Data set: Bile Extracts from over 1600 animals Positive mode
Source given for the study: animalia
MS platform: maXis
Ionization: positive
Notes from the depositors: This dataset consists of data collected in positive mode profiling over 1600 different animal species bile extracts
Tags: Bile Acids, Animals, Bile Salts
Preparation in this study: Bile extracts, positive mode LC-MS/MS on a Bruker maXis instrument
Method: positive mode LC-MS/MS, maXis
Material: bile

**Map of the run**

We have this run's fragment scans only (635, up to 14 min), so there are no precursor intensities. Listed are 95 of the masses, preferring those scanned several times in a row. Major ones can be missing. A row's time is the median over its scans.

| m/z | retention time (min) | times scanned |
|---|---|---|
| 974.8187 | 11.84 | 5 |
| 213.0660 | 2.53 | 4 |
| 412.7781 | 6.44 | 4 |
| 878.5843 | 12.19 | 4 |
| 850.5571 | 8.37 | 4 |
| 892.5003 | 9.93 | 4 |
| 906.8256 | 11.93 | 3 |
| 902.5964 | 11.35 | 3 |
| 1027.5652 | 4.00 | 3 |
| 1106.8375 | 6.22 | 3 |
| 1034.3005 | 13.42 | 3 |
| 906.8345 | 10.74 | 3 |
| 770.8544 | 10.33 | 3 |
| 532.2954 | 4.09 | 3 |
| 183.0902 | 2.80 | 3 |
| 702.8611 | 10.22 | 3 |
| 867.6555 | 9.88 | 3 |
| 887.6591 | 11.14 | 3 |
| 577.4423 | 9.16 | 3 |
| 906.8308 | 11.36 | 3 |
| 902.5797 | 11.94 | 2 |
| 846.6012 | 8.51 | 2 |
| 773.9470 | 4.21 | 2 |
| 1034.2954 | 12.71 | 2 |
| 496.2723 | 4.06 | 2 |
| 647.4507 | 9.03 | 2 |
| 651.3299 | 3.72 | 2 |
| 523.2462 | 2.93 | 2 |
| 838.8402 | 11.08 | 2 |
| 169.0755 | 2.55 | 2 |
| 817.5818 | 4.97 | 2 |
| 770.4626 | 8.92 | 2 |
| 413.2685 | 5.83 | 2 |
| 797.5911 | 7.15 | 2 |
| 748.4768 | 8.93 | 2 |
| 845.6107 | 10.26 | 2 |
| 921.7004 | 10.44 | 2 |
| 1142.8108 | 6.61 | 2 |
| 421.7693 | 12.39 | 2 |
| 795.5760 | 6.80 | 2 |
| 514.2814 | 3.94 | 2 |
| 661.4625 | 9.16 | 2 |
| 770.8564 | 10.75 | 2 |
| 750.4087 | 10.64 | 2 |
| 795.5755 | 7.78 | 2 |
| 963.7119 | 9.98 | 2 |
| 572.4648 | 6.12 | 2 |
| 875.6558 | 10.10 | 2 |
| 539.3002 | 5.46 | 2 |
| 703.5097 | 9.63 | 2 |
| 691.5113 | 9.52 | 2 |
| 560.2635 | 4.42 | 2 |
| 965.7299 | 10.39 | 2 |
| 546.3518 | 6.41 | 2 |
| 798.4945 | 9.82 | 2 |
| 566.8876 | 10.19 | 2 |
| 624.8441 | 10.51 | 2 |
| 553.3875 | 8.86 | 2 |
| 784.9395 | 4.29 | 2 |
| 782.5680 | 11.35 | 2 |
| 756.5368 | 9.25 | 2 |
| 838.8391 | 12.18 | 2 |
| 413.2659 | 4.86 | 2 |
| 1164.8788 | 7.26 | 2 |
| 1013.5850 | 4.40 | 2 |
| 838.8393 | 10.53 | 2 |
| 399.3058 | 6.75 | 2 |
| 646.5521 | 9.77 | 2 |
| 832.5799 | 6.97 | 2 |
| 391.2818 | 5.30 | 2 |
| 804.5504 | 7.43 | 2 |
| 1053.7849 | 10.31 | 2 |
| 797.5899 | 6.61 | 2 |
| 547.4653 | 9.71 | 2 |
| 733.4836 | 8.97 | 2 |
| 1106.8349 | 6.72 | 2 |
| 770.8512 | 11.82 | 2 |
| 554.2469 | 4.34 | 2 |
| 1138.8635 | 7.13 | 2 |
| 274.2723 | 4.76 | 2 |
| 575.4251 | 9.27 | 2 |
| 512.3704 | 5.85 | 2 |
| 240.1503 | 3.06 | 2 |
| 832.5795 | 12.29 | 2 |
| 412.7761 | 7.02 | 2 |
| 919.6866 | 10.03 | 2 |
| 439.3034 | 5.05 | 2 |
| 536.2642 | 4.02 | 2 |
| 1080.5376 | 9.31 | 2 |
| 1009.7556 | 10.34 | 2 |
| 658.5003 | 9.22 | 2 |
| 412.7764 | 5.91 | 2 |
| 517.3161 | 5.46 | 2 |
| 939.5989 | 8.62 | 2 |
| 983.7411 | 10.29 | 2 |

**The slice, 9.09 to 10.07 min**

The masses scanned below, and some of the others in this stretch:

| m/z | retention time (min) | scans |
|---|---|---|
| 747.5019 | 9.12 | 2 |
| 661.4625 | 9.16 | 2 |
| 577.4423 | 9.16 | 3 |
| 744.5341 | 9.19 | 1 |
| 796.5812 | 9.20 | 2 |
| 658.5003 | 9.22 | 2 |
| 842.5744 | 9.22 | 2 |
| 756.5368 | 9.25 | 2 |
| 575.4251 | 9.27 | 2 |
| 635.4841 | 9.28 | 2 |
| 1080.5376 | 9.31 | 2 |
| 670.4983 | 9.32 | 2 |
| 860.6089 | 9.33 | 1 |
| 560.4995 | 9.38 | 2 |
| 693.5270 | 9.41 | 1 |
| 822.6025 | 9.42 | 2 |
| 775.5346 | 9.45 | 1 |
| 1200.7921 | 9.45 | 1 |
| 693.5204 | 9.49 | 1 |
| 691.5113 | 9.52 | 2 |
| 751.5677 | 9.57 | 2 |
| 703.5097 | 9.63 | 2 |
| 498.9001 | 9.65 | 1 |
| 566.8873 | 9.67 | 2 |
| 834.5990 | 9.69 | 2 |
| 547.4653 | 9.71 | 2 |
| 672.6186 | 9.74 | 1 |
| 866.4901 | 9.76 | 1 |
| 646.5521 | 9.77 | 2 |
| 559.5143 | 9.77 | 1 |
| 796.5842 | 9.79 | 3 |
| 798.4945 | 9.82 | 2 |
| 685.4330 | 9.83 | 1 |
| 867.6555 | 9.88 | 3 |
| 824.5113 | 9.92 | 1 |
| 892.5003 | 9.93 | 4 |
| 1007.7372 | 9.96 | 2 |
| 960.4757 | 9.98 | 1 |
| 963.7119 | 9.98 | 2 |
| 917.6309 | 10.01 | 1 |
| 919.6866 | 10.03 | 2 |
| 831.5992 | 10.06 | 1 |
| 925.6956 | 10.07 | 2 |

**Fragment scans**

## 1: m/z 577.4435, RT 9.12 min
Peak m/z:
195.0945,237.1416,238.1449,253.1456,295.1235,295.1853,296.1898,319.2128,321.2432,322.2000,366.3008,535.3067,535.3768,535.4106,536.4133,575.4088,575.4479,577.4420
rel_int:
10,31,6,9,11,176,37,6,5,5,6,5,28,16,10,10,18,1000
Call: Best ion formula, uncertain: C35H61O6+. A better scan would help confirm this.

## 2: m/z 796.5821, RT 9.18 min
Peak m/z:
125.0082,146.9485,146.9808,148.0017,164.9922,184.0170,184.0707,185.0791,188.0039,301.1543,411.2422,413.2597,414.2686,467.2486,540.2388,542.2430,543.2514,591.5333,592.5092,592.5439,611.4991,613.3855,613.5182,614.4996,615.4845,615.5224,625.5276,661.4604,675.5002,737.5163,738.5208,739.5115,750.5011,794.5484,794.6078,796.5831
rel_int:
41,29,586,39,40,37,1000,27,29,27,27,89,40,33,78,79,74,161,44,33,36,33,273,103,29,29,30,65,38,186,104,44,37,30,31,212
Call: Composition C45H83NO8P+; not identified further.

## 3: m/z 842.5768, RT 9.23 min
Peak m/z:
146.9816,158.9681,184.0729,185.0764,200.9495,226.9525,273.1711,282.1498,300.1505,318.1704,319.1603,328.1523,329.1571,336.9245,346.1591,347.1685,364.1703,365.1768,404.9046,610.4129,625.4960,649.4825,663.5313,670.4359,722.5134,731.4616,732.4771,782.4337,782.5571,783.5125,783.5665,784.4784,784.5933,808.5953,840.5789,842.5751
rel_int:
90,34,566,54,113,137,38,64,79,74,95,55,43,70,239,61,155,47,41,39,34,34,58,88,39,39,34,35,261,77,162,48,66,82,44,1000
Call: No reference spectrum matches. Formula: undetermined. Precursor loses H2S to 808.5953, C2H4O2 to 782.5571.

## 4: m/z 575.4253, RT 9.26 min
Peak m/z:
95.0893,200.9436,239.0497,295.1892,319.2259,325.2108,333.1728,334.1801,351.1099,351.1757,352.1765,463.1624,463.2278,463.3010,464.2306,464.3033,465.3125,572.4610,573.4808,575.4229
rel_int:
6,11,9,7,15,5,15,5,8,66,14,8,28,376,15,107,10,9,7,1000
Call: Likely formula C33H60O6 ([M+Na]+, ion C33H60NaO6+). A better scan would help confirm this. (p = 0.72).
Structure candidates for C33H60O6 [M+Na]+, most likely first: tris(2-ethylhexyl) cyclohexane-1,2,4-tricarboxylate, CCCCC(CC)COC(=O)C1CCC(C(=O)OCC(CC)CCCC)C(C(=O)OCC(CC)CCCC)C1 (22%); tris(2-ethylhexyl) cyclohexane-1,3,5-tricarboxylate, CCCCC(CC)COC(=O)C1CC(C(=O)OCC(CC)CCCC)CC(C(=O)OCC(CC)CCCC)C1 (7%); tris(2-ethylhexyl) cyclohexane-1,2,3-tricarboxylate, CCCCC(CC)COC(=O)C1CCCC(C(=O)OCC(CC)CCCC)C1C(=O)OCC(CC)CCCC (3%); other (68%)
Peaks: 575.4229 C33H60NaO6+ (precursor); 463.3010 C25H44NaO6+; 351.1757 C17H28NaO6+

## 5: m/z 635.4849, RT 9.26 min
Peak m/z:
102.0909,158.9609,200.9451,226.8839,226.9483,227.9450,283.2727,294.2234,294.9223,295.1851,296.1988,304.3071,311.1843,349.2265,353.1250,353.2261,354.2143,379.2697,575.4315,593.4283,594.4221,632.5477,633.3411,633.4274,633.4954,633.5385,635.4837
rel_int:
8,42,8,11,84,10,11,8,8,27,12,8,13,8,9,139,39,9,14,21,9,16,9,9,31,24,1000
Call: Best ion formula, uncertain: C36H68NaO7+. A better scan would help confirm this.

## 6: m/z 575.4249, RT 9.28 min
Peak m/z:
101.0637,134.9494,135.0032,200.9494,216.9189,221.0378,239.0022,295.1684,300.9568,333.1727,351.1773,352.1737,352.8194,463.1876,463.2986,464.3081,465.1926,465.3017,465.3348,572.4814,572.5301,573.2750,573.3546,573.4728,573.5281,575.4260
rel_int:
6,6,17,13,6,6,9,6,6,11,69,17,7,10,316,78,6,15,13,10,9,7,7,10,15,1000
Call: Best ion formula, uncertain: C33H60NaO6+. A better scan would help confirm this. (p = 0.69).
Structure candidates for C33H60O6 [M+Na]+, most likely first: tris(2-ethylhexyl) cyclohexane-1,2,4-tricarboxylate, CCCCC(CC)COC(=O)C1CCC(C(=O)OCC(CC)CCCC)C(C(=O)OCC(CC)CCCC)C1 (9%); tris(2-ethylhexyl) cyclohexane-1,3,5-tricarboxylate, CCCCC(CC)COC(=O)C1CC(C(=O)OCC(CC)CCCC)CC(C(=O)OCC(CC)CCCC)C1 (4%); tris(6-methylheptyl) cyclohexane-1,2,4-tricarboxylate, CC(C)CCCCCOC(=O)C1CCC(C(=O)OCCCCCC(C)C)C(C(=O)OCCCCCC(C)C)C1 (4%); tris(6-methylheptyl) cyclohexane-1,3,5-tricarboxylate, CC(C)CCCCCOC(=O)C1CC(C(=O)OCCCCCC(C)C)CC(C(=O)OCCCCCC(C)C)C1 (3%); tris(2-ethylhexyl) cyclohexane-1,2,3-tricarboxylate, CCCCC(CC)COC(=O)C1CCCC(C(=O)OCC(CC)CCCC)C1C(=O)OCC(CC)CCCC (3%); other (77%)
Peaks: 575.4260 C33H60NaO6+ (precursor); 463.2986 C25H44NaO6+; 351.1773 C17H28NaO6+

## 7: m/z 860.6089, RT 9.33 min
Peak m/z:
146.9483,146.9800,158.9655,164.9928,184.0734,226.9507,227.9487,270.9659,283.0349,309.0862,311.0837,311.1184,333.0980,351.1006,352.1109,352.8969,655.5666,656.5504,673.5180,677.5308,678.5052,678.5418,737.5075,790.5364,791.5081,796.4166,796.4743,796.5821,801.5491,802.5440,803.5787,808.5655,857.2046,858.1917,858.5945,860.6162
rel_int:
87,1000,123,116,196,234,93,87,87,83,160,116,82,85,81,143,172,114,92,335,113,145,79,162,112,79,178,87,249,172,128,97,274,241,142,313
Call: Best ion formula, uncertain: C50H87NO8P+. A better scan would help confirm this.

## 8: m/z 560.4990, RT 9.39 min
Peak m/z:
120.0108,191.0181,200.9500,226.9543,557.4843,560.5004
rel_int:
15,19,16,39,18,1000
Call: Best ion formula, uncertain: C36H66NO3+. A better scan would help confirm this.

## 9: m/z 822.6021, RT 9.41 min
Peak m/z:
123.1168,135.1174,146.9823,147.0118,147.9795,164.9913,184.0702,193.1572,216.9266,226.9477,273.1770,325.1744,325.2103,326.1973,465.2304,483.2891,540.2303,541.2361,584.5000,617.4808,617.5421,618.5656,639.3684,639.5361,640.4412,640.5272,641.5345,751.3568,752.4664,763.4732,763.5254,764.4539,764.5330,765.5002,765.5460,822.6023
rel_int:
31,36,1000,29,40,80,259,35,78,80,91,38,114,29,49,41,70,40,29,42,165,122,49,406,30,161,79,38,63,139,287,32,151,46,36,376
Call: Composition C47H85NO8P+; not identified further.

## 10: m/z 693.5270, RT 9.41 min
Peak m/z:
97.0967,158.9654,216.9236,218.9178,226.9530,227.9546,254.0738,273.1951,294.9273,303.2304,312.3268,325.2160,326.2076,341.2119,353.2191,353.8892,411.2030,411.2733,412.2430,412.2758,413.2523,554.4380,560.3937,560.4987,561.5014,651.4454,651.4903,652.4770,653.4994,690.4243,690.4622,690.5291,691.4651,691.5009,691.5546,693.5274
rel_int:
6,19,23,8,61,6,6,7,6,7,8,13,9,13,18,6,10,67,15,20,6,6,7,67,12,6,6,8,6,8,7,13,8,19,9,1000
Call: Likely inorganic or metal-containing ion. A better scan would help confirm this. (p = 0.78)

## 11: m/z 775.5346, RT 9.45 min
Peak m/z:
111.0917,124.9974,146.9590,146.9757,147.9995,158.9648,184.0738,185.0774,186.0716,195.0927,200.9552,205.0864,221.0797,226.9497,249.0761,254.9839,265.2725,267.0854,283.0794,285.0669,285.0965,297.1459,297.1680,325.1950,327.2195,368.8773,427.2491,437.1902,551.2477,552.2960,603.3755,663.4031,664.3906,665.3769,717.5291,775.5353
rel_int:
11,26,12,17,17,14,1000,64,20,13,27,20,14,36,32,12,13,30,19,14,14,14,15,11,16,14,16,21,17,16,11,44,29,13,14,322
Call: A weak lead: SM 39:8;O3, C44H75N2O7P, [M+H]+. (p = 0.61).
Peaks: 775.5353 C44H76N2O7P+ (precursor); 184.0738 C5H15NO4P+

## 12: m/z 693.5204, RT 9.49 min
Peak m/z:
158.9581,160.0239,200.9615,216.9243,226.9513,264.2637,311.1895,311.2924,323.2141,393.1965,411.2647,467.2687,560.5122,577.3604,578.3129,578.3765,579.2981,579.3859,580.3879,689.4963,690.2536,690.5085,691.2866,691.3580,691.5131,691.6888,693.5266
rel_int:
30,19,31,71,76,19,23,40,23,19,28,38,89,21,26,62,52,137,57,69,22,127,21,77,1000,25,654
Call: Likely inorganic or metal-containing ion. A better scan would help confirm this. (p = 0.78)

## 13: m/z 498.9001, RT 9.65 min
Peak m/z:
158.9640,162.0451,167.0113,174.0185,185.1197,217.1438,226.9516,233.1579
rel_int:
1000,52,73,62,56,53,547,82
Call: Likely salt cluster ion. (p = 0.80)

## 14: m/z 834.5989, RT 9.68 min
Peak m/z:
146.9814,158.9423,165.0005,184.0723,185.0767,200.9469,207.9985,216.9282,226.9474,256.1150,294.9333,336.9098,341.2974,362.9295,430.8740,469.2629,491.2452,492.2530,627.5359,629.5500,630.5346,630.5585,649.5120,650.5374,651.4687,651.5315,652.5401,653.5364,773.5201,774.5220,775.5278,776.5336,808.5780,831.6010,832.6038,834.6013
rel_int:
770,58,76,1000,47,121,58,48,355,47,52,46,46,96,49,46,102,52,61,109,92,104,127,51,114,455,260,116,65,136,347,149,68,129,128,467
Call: Likely the lipid PC 40:6 (C48H84NO8P, [M+H]+). A better scan would help confirm this. (p = 0.76).
Peaks: 834.6013 C48H85NO8P+ (precursor); 808.5780 C46H83NO8P+ (C2H2 lost); 775.5278 C45H76O8P+ (C3H9N lost); 649.5120 C36H74O7P+; 629.5500 C41H73O4+; 627.5359 C41H71O4+; 492.2530 C26H39NO6P+; 184.0723 C5H15NO4P+

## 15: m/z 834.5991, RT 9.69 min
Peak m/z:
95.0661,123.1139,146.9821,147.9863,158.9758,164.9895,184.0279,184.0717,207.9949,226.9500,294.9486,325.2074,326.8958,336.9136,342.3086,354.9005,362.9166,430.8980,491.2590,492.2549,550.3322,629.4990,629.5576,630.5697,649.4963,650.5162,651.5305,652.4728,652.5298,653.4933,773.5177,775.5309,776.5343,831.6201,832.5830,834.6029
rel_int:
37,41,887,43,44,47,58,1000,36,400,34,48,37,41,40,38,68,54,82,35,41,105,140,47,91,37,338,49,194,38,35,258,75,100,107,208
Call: Likely the lipid PC 40:6 (C48H84NO8P, [M+H]+). A better scan would help confirm this. (p = 0.76).
Peaks: 834.6029 C48H85NO8P+ (precursor); 775.5309 C45H76O8P+ (C3H9N lost); 649.4963 C39H70O5P+; 491.2590 C27H40O6P+; 184.0717 C5H15NO4P+

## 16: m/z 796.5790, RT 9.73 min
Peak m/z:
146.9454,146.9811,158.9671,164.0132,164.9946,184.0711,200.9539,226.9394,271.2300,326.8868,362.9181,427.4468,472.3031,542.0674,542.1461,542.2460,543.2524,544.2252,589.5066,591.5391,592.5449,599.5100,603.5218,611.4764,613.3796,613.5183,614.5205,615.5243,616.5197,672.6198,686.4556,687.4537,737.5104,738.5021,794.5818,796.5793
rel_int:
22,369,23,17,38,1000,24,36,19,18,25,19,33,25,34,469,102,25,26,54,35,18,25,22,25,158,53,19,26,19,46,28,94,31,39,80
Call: Best ion formula, uncertain: C45H83NO8P+.

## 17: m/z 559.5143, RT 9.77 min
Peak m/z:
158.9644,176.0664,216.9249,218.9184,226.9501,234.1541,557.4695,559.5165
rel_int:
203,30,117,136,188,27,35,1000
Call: Likely inorganic or metal-containing ion. (p = 0.80)

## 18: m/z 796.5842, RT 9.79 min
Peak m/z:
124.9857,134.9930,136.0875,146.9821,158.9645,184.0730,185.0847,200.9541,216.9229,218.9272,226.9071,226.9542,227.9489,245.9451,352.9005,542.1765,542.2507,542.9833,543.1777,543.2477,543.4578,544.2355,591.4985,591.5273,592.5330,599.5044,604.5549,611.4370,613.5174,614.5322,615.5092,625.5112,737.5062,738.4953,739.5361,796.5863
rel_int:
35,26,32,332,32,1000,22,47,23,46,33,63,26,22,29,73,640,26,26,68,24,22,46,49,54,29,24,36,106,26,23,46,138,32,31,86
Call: Best ion formula, uncertain: C45H83NO8P+.
Peaks: 796.5863 C45H83NO8P+ (precursor); 737.5062 C42H74O8P+ (C3H9N lost); 625.5112 C34H74O7P+; 613.5174 C40H69O4+; 592.5330 C37H70NO4+; 591.4985 C37H67O5+; 184.0730 C5H15NO4P+

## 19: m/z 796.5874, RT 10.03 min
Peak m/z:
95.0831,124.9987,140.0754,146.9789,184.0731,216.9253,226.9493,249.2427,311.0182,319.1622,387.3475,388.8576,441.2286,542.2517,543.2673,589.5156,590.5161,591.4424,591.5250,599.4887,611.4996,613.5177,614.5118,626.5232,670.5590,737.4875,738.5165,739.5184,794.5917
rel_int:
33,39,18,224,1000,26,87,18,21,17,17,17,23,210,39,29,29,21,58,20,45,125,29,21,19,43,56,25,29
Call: Best ion formula, uncertain: C45H83NO8P+.
Peaks: 613.5177 C40H69O4+; 184.0731 C5H15NO4P+

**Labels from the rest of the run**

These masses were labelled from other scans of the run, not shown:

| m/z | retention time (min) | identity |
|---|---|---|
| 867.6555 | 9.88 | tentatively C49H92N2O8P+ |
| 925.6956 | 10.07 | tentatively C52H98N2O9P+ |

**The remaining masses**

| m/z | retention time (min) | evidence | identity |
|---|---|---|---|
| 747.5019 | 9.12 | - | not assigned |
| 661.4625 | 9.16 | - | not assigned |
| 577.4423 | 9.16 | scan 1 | tentatively C35H61O6+ |
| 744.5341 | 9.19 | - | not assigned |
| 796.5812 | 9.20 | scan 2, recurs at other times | probably C45H83NO8P+ (perhaps background, or a peak's tail) |
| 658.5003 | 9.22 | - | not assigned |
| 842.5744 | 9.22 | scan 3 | not assigned |
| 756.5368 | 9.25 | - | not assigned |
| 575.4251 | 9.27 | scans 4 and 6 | probably C33H60O6 [M+Na]+ |
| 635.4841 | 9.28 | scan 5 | tentatively C36H68NaO7+ |
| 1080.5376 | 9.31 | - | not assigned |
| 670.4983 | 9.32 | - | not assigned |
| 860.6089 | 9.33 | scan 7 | tentatively C50H87NO8P+ |
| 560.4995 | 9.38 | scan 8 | tentatively C36H66NO3+ |
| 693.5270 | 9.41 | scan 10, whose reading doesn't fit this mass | not assigned |
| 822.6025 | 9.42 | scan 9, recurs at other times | probably C47H85NO8P+ (perhaps background, or a peak's tail) |
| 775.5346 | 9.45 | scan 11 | tentatively SM 39:8;O3, C44H75N2O7P [M+H]+ |
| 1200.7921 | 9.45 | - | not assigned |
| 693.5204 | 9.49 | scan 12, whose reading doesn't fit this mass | not assigned |
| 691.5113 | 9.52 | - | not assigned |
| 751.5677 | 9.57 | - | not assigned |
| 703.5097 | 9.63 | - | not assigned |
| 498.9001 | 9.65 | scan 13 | probably a salt cluster ion |
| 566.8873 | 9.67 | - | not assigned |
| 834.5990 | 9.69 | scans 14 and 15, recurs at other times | likely PC 40:6, C48H84NO8P [M+H]+ (perhaps background, or a peak's tail) |
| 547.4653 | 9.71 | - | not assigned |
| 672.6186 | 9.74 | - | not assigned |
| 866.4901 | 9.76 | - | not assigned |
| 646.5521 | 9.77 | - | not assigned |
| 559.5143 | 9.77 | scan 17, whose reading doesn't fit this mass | not assigned |
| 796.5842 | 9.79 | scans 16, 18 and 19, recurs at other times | tentatively C45H83NO8P+ (perhaps background, or a peak's tail) |
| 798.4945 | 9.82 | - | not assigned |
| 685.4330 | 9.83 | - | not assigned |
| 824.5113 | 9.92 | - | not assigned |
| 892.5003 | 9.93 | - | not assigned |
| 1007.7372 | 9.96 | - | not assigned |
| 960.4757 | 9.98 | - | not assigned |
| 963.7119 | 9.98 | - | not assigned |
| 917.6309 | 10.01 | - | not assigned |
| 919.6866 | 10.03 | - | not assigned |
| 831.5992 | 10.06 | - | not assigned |